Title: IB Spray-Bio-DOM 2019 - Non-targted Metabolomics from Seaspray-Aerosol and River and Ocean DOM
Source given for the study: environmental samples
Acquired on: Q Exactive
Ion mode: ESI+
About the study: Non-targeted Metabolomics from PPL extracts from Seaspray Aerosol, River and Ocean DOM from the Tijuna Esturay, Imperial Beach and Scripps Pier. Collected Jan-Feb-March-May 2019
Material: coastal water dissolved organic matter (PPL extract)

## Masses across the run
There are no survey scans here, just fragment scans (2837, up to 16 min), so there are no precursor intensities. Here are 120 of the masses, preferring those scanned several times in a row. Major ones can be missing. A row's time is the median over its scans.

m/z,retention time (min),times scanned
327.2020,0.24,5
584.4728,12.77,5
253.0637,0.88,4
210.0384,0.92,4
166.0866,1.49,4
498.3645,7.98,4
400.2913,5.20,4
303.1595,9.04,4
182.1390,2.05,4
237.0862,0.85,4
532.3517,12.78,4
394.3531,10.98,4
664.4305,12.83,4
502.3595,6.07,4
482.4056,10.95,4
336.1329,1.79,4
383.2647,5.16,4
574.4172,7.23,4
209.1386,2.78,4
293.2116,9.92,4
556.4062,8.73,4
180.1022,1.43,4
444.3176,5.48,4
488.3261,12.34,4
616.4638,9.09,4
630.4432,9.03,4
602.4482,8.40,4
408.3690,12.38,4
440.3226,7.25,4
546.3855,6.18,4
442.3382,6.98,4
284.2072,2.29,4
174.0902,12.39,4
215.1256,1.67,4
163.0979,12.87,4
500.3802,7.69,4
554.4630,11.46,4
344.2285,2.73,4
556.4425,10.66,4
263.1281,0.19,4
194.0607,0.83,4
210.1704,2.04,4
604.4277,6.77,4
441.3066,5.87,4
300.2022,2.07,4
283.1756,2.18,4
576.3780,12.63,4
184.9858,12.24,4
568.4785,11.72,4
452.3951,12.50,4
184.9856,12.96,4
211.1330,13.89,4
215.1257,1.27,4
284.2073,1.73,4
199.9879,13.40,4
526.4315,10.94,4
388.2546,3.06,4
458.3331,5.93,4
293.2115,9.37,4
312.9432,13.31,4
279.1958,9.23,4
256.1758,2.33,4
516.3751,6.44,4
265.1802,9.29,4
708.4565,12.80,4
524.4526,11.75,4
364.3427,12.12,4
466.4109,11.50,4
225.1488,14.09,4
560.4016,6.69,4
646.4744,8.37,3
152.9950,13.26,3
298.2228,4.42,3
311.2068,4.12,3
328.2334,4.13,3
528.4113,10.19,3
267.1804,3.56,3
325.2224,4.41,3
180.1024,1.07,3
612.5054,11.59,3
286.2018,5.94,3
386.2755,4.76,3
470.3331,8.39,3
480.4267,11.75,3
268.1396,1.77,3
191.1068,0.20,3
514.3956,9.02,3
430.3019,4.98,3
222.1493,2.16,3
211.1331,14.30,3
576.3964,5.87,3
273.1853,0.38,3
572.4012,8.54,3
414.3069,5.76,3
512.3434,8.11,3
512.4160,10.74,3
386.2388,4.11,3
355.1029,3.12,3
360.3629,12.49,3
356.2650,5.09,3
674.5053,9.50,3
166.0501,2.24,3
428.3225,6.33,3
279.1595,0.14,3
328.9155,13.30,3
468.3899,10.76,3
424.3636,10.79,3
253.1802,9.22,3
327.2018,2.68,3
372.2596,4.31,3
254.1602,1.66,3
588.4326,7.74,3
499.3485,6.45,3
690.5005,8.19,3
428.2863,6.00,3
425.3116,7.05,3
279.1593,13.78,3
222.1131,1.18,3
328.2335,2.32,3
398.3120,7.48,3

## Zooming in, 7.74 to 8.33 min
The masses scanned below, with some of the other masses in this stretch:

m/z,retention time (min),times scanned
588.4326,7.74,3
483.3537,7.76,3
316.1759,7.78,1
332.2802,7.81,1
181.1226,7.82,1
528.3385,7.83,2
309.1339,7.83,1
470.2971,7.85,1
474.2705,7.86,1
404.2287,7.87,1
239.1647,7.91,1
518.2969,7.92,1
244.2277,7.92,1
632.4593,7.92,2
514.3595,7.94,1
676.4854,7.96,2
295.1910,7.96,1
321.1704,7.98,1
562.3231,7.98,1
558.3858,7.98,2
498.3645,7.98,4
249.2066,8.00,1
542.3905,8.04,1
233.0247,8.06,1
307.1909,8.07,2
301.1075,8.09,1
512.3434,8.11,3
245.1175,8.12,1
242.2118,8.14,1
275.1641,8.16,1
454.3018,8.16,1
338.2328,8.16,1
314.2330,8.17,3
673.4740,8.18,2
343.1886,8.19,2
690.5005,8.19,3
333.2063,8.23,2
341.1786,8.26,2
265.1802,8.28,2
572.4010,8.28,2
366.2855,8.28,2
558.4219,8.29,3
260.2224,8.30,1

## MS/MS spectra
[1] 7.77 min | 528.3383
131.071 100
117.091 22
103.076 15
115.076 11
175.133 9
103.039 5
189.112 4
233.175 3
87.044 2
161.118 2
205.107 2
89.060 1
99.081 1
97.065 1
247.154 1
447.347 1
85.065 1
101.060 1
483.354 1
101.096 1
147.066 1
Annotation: Ion C24H50NO11+, likely [M+NH4]+ of C24H46O11; structure open. (p = 0.98).
Fragment ions:
  189.112 = C9H17O4+
  175.133 = C9H19O3+
  131.071 = C6H11O3+
  117.091 = C6H13O2+
  115.076 = C6H11O2+
  103.076 = C5H11O2+
  103.039 = C4H7O3+

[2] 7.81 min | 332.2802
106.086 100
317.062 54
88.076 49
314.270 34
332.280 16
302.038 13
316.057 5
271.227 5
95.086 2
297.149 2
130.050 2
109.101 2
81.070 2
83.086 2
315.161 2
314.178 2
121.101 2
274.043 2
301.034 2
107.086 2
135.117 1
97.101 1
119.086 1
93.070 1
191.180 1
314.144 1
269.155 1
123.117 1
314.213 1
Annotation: Ion C18H38NO4+, likely [M+H]+ of C18H37NO4; structure open. (p = 0.95). Class: Fatty Acyls.
Possible structures for C18H37NO4 [M+H]+ (probability):
  0.07 O=C(CCCCCCCCCCCCCO)N(CCO)CCO (in silico)
  0.03 CCCCCCC(O)CCCCCCC(=O)N(CCO)CCO (in silico)
  0.90 other
Fragment ions:
  332.280 = precursor
  314.270 = C18H36NO3+
  271.227 = C16H31O3+
  106.086 = C4H12NO2+
  88.076 = C4H10NO+

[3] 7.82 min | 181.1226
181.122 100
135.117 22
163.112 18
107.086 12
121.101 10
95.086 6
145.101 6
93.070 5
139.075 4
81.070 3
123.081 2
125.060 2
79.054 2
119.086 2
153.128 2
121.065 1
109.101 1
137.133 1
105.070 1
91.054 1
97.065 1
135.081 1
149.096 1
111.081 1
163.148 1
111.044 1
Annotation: C11H16O2, seen as [M+H]+. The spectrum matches Dihydroactinidiolide, CC1(C)CCCC2(C)OC(=O)C=C12 (MSI level 2).
Fragment ions:
  181.122 = precursor
  163.112 = C11H15O+
  153.128 = C10H17O+
  145.101 = C11H13+
  139.075 = C8H11O2+
  137.133 = C10H17+
  135.117 = C10H15+
  125.060 = C7H9O2+
  123.081 = C8H11O+
  121.101 = C9H13+
  121.065 = C8H9O+
  119.086 = C9H11+
  111.044 = C6H7O2+
  109.101 = C8H13+
  107.086 = C8H11+
  105.070 = C8H9+
  97.065 = C6H9O+
  95.086 = C7H11+
  93.070 = C7H9+
  91.054 = C7H7+
  81.070 = C6H9+
  79.054 = C6H7+

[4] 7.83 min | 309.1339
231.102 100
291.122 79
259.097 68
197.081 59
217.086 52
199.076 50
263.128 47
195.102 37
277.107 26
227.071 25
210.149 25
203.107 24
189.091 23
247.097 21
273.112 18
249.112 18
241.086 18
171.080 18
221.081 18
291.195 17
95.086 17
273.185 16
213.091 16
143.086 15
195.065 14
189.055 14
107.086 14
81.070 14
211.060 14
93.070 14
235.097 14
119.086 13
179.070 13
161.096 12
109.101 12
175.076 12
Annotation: Ion C16H21O6+, likely [M+H]+ of C16H20O6; structure open. (p = 0.96).
Fragment ions:
  291.122 = C16H19O5+
  277.107 = C15H17O5+
  273.112 = C16H17O4+
  263.128 = C15H19O4+
  259.097 = C15H15O4+
  249.112 = C14H17O4+
  247.097 = C14H15O4+
  241.086 = C15H13O3+
  235.097 = C13H15O4+
  231.102 = C14H15O3+
  227.071 = C14H11O3+
  221.081 = C12H13O4+
  217.086 = C13H13O3+
  213.091 = C14H13O2+
  211.060 = C10H11O5+
  203.107 = C13H15O2+
  199.076 = C13H11O2+
  197.081 = C10H13O4+
  195.102 = C11H15O3+
  195.065 = C10H11O4+
  189.091 = C12H13O2+
  189.055 = C11H9O3+
  179.070 = C10H11O3+
  175.076 = C11H11O2+
  171.080 = C12H11O+
  161.096 = C11H13O+
  143.086 = C11H11+
  119.086 = C9H11+
  109.101 = C8H13+
  107.086 = C8H11+
  95.086 = C7H11+
  93.070 = C7H9+
  81.070 = C6H9+

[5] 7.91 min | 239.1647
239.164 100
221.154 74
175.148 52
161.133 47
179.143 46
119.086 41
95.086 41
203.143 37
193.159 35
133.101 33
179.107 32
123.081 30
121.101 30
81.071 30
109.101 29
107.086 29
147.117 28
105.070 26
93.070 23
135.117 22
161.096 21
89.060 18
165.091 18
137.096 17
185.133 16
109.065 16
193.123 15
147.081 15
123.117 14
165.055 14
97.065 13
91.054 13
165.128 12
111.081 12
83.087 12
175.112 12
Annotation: Ion formula C14H23O3+; adduct and structure open. (p = 1.00).
Fragment ions:
  239.164 = precursor
  221.154 = C14H21O2+
  203.143 = C14H19O+
  193.159 = C13H21O+
  193.123 = C12H17O2+
  185.133 = C14H17+
  179.143 = C12H19O+
  179.107 = C11H15O2+
  175.148 = C13H19+
  175.112 = C12H15O+
  165.128 = C11H17O+
  165.091 = C10H13O2+
  161.133 = C12H17+
  161.096 = C11H13O+
  147.117 = C11H15+
  137.096 = C9H13O+
  135.117 = C10H15+
  123.117 = C9H15+
  123.081 = C8H11O+
  121.101 = C9H13+
  119.086 = C9H11+
  111.081 = C7H11O+
  109.101 = C8H13+
  109.065 = C7H9O+
  107.086 = C8H11+
  105.070 = C8H9+
  97.065 = C6H9O+
  95.086 = C7H11+
  93.070 = C7H9+
  91.054 = C7H7+

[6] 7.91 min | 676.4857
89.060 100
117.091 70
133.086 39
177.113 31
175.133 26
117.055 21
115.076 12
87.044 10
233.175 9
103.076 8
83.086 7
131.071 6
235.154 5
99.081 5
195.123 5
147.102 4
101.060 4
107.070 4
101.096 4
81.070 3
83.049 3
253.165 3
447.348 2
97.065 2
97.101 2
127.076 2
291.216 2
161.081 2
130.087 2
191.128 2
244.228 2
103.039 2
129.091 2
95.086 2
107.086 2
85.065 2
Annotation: Tentatively CCCCCCCCOCCOCCOCCOCCOCCOCCOCCOCCOCCOCCOCCOCCO (C32H66O13, [M+NH4]+). (p = 0.62).
Possible structures for C32H66O13 [M+NH4]+ (probability):
  0.62 CCCCCCCCOCCOCCOCCOCCOCCOCCOCCOCCOCCOCCOCCOCCO
  0.38 other
Fragment ions:
  235.154 = C11H23O5+
  233.175 = C12H25O4+
  195.123 = C8H19O5+
  177.113 = C8H17O4+
  175.133 = C9H19O3+
  147.102 = C7H15O3+
  131.071 = C6H11O3+
  117.091 = C6H13O2+
  117.055 = C5H9O3+
  115.076 = C6H11O2+
  103.076 = C5H11O2+
  101.060 = C5H9O2+
  99.081 = C6H11O+
  89.060 = C4H9O2+
  87.044 = C4H7O2+
  83.086 = C6H11+

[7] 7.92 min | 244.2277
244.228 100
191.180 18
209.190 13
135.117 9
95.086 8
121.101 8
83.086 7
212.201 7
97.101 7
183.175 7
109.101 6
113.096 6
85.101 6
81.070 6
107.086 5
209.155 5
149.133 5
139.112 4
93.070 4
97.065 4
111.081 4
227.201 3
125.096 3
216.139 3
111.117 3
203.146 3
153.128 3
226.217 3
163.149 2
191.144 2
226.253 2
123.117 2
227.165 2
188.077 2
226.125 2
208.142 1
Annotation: Ion formula C14H30NO2+; adduct and structure open. (p = 1.00).
Possible structures for C14H29NO2 [M+H]+ (probability):
  0.16 3-hydroxytetradecanamide, CCCCCCCCCCCC(O)CC(N)=O
  0.84 other
Fragment ions:
  244.228 = precursor
  227.201 = C14H27O2+
  226.217 = C14H28NO+
  212.201 = C13H26NO+
  209.190 = C14H25O+
  191.180 = C14H23+
  183.175 = C12H23O+
  163.149 = C12H19+
  149.133 = C11H17+
  125.096 = C8H13O+
  123.117 = C9H15+
  121.101 = C9H13+
  113.096 = C7H13O+
  111.117 = C8H15+
  111.081 = C7H11O+
  109.101 = C8H13+
  107.086 = C8H11+
  97.101 = C7H13+
  97.065 = C6H9O+
  95.086 = C7H11+
  93.070 = C7H9+
  85.101 = C6H13+
  83.086 = C6H11+
  81.070 = C6H9+

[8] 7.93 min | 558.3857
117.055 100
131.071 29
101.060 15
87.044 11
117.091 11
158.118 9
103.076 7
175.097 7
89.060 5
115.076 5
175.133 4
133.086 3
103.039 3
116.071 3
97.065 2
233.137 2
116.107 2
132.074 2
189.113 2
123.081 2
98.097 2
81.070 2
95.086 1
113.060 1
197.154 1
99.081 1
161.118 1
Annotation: Ion C26H56NO11+, likely [M+NH4]+ of C26H52O11; structure open. (p = 0.96).
Possible structures for C26H52O11 [M+NH4]+ (probability):
  0.09 CC(O)COC(C)COC(C)COC(C)COC(C)COC(C)COC(C)COC(C)COCC(=O)O (in silico)
  0.03 CC(CO)OCC(C)OCC(C)OCC(C)OCC(C)OCC(C)OCC(C)OCC(C)OCC(=O)O (in silico)
  0.88 other
Fragment ions:
  175.133 = C9H19O3+
  175.097 = C8H15O4+
  158.118 = C8H16NO2+
  131.071 = C6H11O3+
  117.091 = C6H13O2+
  117.055 = C5H9O3+
  115.076 = C6H11O2+
  103.076 = C5H11O2+
  101.060 = C5H9O2+
  89.060 = C4H9O2+
  87.044 = C4H7O2+

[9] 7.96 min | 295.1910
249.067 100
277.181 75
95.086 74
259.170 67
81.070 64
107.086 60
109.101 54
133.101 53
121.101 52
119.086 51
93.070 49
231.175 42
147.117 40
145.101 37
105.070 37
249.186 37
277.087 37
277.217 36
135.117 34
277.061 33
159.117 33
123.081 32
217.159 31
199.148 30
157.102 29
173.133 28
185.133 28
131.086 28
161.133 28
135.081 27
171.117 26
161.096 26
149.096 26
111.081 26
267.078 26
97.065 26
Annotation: Ion formula C17H27O4+; adduct and structure open. (p = 0.99).
Fragment ions:
  277.181 = C17H25O3+
  259.170 = C17H23O2+
  249.186 = C16H25O2+
  231.175 = C16H23O+
  217.159 = C15H21O+
  199.148 = C15H19+
  185.133 = C14H17+
  173.133 = C13H17+
  161.133 = C12H17+
  161.096 = C11H13O+
  159.117 = C12H15+
  157.102 = C12H13+
  149.096 = C10H13O+
  147.117 = C11H15+
  145.101 = C11H13+
  135.117 = C10H15+
  135.081 = C9H11O+
  131.086 = C10H11+
  123.081 = C8H11O+
  121.101 = C9H13+
  119.086 = C9H11+
  111.081 = C7H11O+
  109.101 = C8H13+
  107.086 = C8H11+
  105.070 = C8H9+
  97.065 = C6H9O+
  95.086 = C7H11+
  93.070 = C7H9+
  81.070 = C6H9+

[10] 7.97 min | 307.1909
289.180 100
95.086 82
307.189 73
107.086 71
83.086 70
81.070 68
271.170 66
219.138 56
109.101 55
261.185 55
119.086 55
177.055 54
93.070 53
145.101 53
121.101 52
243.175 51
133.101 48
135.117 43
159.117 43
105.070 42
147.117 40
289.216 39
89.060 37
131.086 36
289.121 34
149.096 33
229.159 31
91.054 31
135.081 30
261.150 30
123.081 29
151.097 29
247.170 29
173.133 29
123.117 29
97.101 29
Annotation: Ion formula C18H27O4+; adduct and structure open. (p = 1.00).
Fragment ions:
  307.189 = precursor
  289.180 = C18H25O3+
  271.170 = C18H23O2+
  261.185 = C17H25O2+
  261.150 = C16H21O3+
  247.170 = C16H23O2+
  243.175 = C17H23O+
  229.159 = C16H21O+
  219.138 = C14H19O2+
  177.055 = C10H9O3+
  173.133 = C13H17+
  159.117 = C12H15+
  151.097 = C6H15O4+
  149.096 = C10H13O+
  147.117 = C11H15+
  145.101 = C11H13+
  135.117 = C10H15+
  135.081 = C9H11O+
  131.086 = C10H11+
  123.117 = C9H15+
  123.081 = C8H11O+
  121.101 = C9H13+
  119.086 = C9H11+
  109.101 = C8H13+
  107.086 = C8H11+
  105.070 = C8H9+
  97.101 = C7H13+
  95.086 = C7H11+
  93.070 = C7H9+
  91.054 = C7H7+
  83.086 = C6H11+
  81.070 = C6H9+

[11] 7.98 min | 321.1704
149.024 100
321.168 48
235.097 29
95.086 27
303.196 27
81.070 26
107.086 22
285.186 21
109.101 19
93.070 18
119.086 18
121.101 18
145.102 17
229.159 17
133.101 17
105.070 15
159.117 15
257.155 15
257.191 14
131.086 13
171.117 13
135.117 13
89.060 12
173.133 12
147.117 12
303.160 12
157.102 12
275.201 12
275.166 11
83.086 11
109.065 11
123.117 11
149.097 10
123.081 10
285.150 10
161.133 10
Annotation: Ion formula C18H25O5+; adduct and structure open. (p = 0.97).
Fragment ions:
  321.168 = precursor
  303.160 = C18H23O4+
  285.150 = C18H21O3+
  275.166 = C17H23O3+
  257.155 = C17H21O2+
  235.097 = C13H15O4+
  229.159 = C16H21O+
  173.133 = C13H17+
  171.117 = C13H15+
  161.133 = C12H17+
  159.117 = C12H15+
  157.102 = C12H13+
  149.097 = C10H13O+
  149.024 = C8H5O3+
  147.117 = C11H15+
  145.102 = C11H13+
  135.117 = C10H15+
  131.086 = C10H11+
  123.117 = C9H15+
  123.081 = C8H11O+
  121.101 = C9H13+
  119.086 = C9H11+
  109.101 = C8H13+
  109.065 = C7H9O+
  107.086 = C8H11+
  105.070 = C8H9+
  95.086 = C7H11+
  93.070 = C7H9+
  83.086 = C6H11+
  81.070 = C6H9+

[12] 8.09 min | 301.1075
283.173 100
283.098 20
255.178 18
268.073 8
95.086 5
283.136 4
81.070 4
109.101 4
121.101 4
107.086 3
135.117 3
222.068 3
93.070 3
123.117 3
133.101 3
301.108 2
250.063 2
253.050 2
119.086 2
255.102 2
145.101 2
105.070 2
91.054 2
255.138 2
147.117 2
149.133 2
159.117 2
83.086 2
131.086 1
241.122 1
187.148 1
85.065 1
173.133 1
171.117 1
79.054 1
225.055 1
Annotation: Ion C17H17O5+, likely [M+H]+ of C17H16O5; structure open. Some main peaks are unassigned, so the spectrum may be mixed.

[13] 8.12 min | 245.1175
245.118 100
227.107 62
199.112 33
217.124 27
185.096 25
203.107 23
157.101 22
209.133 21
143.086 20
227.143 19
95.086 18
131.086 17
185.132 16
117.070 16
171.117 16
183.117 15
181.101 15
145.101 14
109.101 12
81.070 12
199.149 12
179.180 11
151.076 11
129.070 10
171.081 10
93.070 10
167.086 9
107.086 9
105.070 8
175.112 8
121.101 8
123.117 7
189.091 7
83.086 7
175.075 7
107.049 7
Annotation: Ion formula C15H17O3+; adduct and structure open. (p = 1.00).
Fragment ions:
  245.118 = precursor
  227.107 = C15H15O2+
  217.124 = C14H17O2+
  203.107 = C13H15O2+
  199.112 = C14H15O+
  189.091 = C12H13O2+
  185.096 = C13H13O+
  183.117 = C14H15+
  181.101 = C14H13+
  175.112 = C12H15O+
  175.075 = C11H11O2+
  171.117 = C13H15+
  171.081 = C12H11O+
  167.086 = C13H11+
  157.101 = C12H13+
  151.076 = C9H11O2+
  145.101 = C11H13+
  143.086 = C11H11+
  131.086 = C10H11+
  129.070 = C10H9+
  121.101 = C9H13+
  117.070 = C9H9+
  109.101 = C8H13+
  107.086 = C8H11+
  107.049 = C7H7O+
  105.070 = C8H9+
  95.086 = C7H11+
  93.070 = C7H9+
  83.086 = C6H11+
  81.070 = C6H9+

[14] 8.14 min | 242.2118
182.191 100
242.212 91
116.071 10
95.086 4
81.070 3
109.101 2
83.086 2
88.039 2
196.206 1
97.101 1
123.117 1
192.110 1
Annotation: Ion C14H28NO2+, likely [M+H]+ of C14H27NO2; structure open. (p = 0.92).
Fragment ions:
  242.212 = precursor
  182.191 = C12H24N+
  116.071 = C5H10NO2+

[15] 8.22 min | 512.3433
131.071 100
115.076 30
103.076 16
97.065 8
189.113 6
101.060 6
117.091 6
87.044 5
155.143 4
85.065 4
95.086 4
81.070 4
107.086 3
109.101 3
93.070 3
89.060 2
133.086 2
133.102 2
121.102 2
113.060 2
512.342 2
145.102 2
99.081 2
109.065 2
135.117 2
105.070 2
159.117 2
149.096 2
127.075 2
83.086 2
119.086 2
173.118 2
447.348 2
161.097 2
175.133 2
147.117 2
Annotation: Best ion formula, uncertain: C24H50NO10+. (p = 0.59).
Fragment ions:
  512.342 = precursor
  189.113 = C9H17O4+
  155.143 = C10H19O+
  131.071 = C6H11O3+
  117.091 = C6H13O2+
  115.076 = C6H11O2+
  103.076 = C5H11O2+
  101.060 = C5H9O2+
  97.065 = C6H9O+
  87.044 = C4H7O2+
  85.065 = C5H9O+

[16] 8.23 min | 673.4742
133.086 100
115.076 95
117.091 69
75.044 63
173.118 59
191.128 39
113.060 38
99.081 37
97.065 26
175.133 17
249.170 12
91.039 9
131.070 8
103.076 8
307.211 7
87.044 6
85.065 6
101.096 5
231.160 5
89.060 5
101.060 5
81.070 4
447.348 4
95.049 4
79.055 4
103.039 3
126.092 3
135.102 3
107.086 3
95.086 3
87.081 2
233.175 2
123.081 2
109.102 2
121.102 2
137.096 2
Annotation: Ion C33H69O13+, likely [M+H]+ of C33H68O13; structure open. (p = 0.82).
Possible structures for C33H68O13 [M+H]+ (probability):
  0.10 CC(COCC(C)OC(C)COCC(C)OC(C)CO)OCC(O)COCC(C)OCC(C)OC(C)COCC(C)OC(C)CO
  0.90 other
Fragment ions:
  307.211 = C15H31O6+
  249.170 = C12H25O5+
  231.160 = C12H23O4+
  191.128 = C9H19O4+
  175.133 = C9H19O3+
  173.118 = C9H17O3+
  131.070 = C6H11O3+
  117.091 = C6H13O2+
  115.076 = C6H11O2+
  113.060 = C6H9O2+
  103.076 = C5H11O2+
  101.096 = C6H13O+
  101.060 = C5H9O2+
  99.081 = C6H11O+
  97.065 = C6H9O+
  91.039 = C3H7O3+
  89.060 = C4H9O2+
  87.044 = C4H7O2+
  85.065 = C5H9O+
  75.044 = C3H7O2+

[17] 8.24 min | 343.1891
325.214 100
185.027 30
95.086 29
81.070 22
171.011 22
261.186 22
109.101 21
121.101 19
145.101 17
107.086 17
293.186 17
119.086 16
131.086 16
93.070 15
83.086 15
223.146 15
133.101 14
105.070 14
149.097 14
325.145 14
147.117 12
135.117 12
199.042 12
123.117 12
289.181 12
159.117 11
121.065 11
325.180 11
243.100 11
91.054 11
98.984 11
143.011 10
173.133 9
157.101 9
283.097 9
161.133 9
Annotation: Ion C14H32O7P+, likely [M+H]+ of C14H31O7P; structure open. This scan alone may not settle the call. (p = 0.79).
Possible structures for C14H31O7P [M+H]+ (probability):
  0.16 bis(2-butoxyethyl) 2-hydroxyethyl phosphate, CCCCOCCOP(=O)(OCCO)OCCOCCCC
  0.84 other
Fragment ions:
  243.100 = C8H20O6P+
  223.146 = C10H24O3P+
  173.133 = C13H17+
  161.133 = C12H17+
  159.117 = C12H15+
  157.101 = C12H13+
  149.097 = C10H13O+
  147.117 = C11H15+
  145.101 = C11H13+
  143.011 = C2H8O5P+
  135.117 = C10H15+
  131.086 = C10H11+
  123.117 = C9H15+
  121.101 = C9H13+
  121.065 = C8H9O+
  119.086 = C9H11+
  109.101 = C8H13+
  107.086 = C8H11+
  105.070 = C8H9+
  98.984 = H4O4P+
  95.086 = C7H11+
  93.070 = C7H9+
  91.054 = C7H7+
  83.086 = C6H11+
  81.070 = C6H9+

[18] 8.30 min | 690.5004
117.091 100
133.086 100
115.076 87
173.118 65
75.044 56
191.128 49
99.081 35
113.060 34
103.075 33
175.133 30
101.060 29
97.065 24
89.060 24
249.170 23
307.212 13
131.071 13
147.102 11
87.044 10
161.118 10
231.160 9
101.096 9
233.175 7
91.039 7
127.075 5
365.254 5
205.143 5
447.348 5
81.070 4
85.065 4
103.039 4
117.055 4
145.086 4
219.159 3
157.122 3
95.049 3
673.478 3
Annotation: Comes out with scan 16, and together they fit one molecule, C33H68O13, as [M+H]+ there and [M+NH4]+ here. The ion is then C33H72NO13+.
Fragment ions:
  365.254 = C18H37O7+
  307.212 = C15H31O6+
  249.170 = C12H25O5+
  233.175 = C12H25O4+
  231.160 = C12H23O4+
  205.143 = C10H21O4+
  191.128 = C9H19O4+
  175.133 = C9H19O3+
  173.118 = C9H17O3+
  161.118 = C8H17O3+
  147.102 = C7H15O3+
  131.071 = C6H11O3+
  127.075 = C7H11O2+
  117.091 = C6H13O2+
  115.076 = C6H11O2+
  113.060 = C6H9O2+
  103.075 = C5H11O2+
  103.039 = C4H7O3+
  101.096 = C6H13O+
  101.060 = C5H9O2+
  99.081 = C6H11O+
  97.065 = C6H9O+
  91.039 = C3H7O3+
  89.060 = C4H9O2+
  87.044 = C4H7O2+
  85.065 = C5H9O+
  81.070 = C6H9+
  75.044 = C3H7O2+

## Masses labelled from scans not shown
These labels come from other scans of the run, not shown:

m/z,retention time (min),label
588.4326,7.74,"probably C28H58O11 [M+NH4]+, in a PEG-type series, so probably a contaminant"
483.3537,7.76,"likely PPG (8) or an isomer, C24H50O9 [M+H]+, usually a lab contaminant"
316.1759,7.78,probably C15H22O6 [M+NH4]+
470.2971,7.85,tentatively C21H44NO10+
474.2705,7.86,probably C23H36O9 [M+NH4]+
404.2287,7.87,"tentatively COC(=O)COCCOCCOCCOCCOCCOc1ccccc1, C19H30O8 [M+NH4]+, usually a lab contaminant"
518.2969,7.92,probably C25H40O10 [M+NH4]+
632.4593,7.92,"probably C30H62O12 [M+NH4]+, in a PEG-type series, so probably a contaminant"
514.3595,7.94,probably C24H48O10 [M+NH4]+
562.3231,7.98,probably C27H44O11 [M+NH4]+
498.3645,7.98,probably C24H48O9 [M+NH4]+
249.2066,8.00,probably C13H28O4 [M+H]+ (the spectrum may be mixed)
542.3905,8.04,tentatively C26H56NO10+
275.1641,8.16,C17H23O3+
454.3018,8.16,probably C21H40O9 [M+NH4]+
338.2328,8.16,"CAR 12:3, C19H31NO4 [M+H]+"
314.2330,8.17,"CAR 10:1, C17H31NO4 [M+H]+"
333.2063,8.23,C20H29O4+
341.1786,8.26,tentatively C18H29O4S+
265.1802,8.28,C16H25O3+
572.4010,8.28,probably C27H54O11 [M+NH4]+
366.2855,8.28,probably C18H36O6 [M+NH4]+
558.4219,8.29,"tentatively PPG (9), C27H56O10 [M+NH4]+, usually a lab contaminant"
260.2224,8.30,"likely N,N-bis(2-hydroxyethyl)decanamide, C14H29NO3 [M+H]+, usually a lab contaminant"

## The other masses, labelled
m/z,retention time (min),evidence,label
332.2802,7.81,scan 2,probably C18H37NO4 [M+H]+
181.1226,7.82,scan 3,"putatively Dihydroactinidiolide, C11H16O2 [M+H]+"
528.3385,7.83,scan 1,probably C24H46O11 [M+NH4]+
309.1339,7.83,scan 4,probably C16H20O6 [M+H]+
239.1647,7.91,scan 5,C14H23O3+
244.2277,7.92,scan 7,C14H30NO2+
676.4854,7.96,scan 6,"tentatively CCCCCCCCOCCOCCOCCOCCOCCOCCOCCOCCOCCOCCOCCOCCO, C32H66O13 [M+NH4]+, usually a lab contaminant"
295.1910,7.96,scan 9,C17H27O4+
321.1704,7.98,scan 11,C18H25O5+
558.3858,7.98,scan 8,probably C26H52O11 [M+NH4]+
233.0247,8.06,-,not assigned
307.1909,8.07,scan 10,C18H27O4+
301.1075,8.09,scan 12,probably C17H16O5 [M+H]+ (the spectrum may be mixed)
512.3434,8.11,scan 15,tentatively C24H50NO10+
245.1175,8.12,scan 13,C15H17O3+
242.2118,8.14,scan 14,probably C14H27NO2 [M+H]+
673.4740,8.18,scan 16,probably C33H68O13 [M+H]+
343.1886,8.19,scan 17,probably C14H31O7P [M+H]+
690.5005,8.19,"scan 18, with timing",probably [M+NH4]+ of the molecule that gives 673.4740 (C33H68O13)

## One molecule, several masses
- At 8.18 min, 2 masses probably come from one molecule, C33H68O13: 673.4740 [M+H]+ and 690.5005 [M+NH4]+.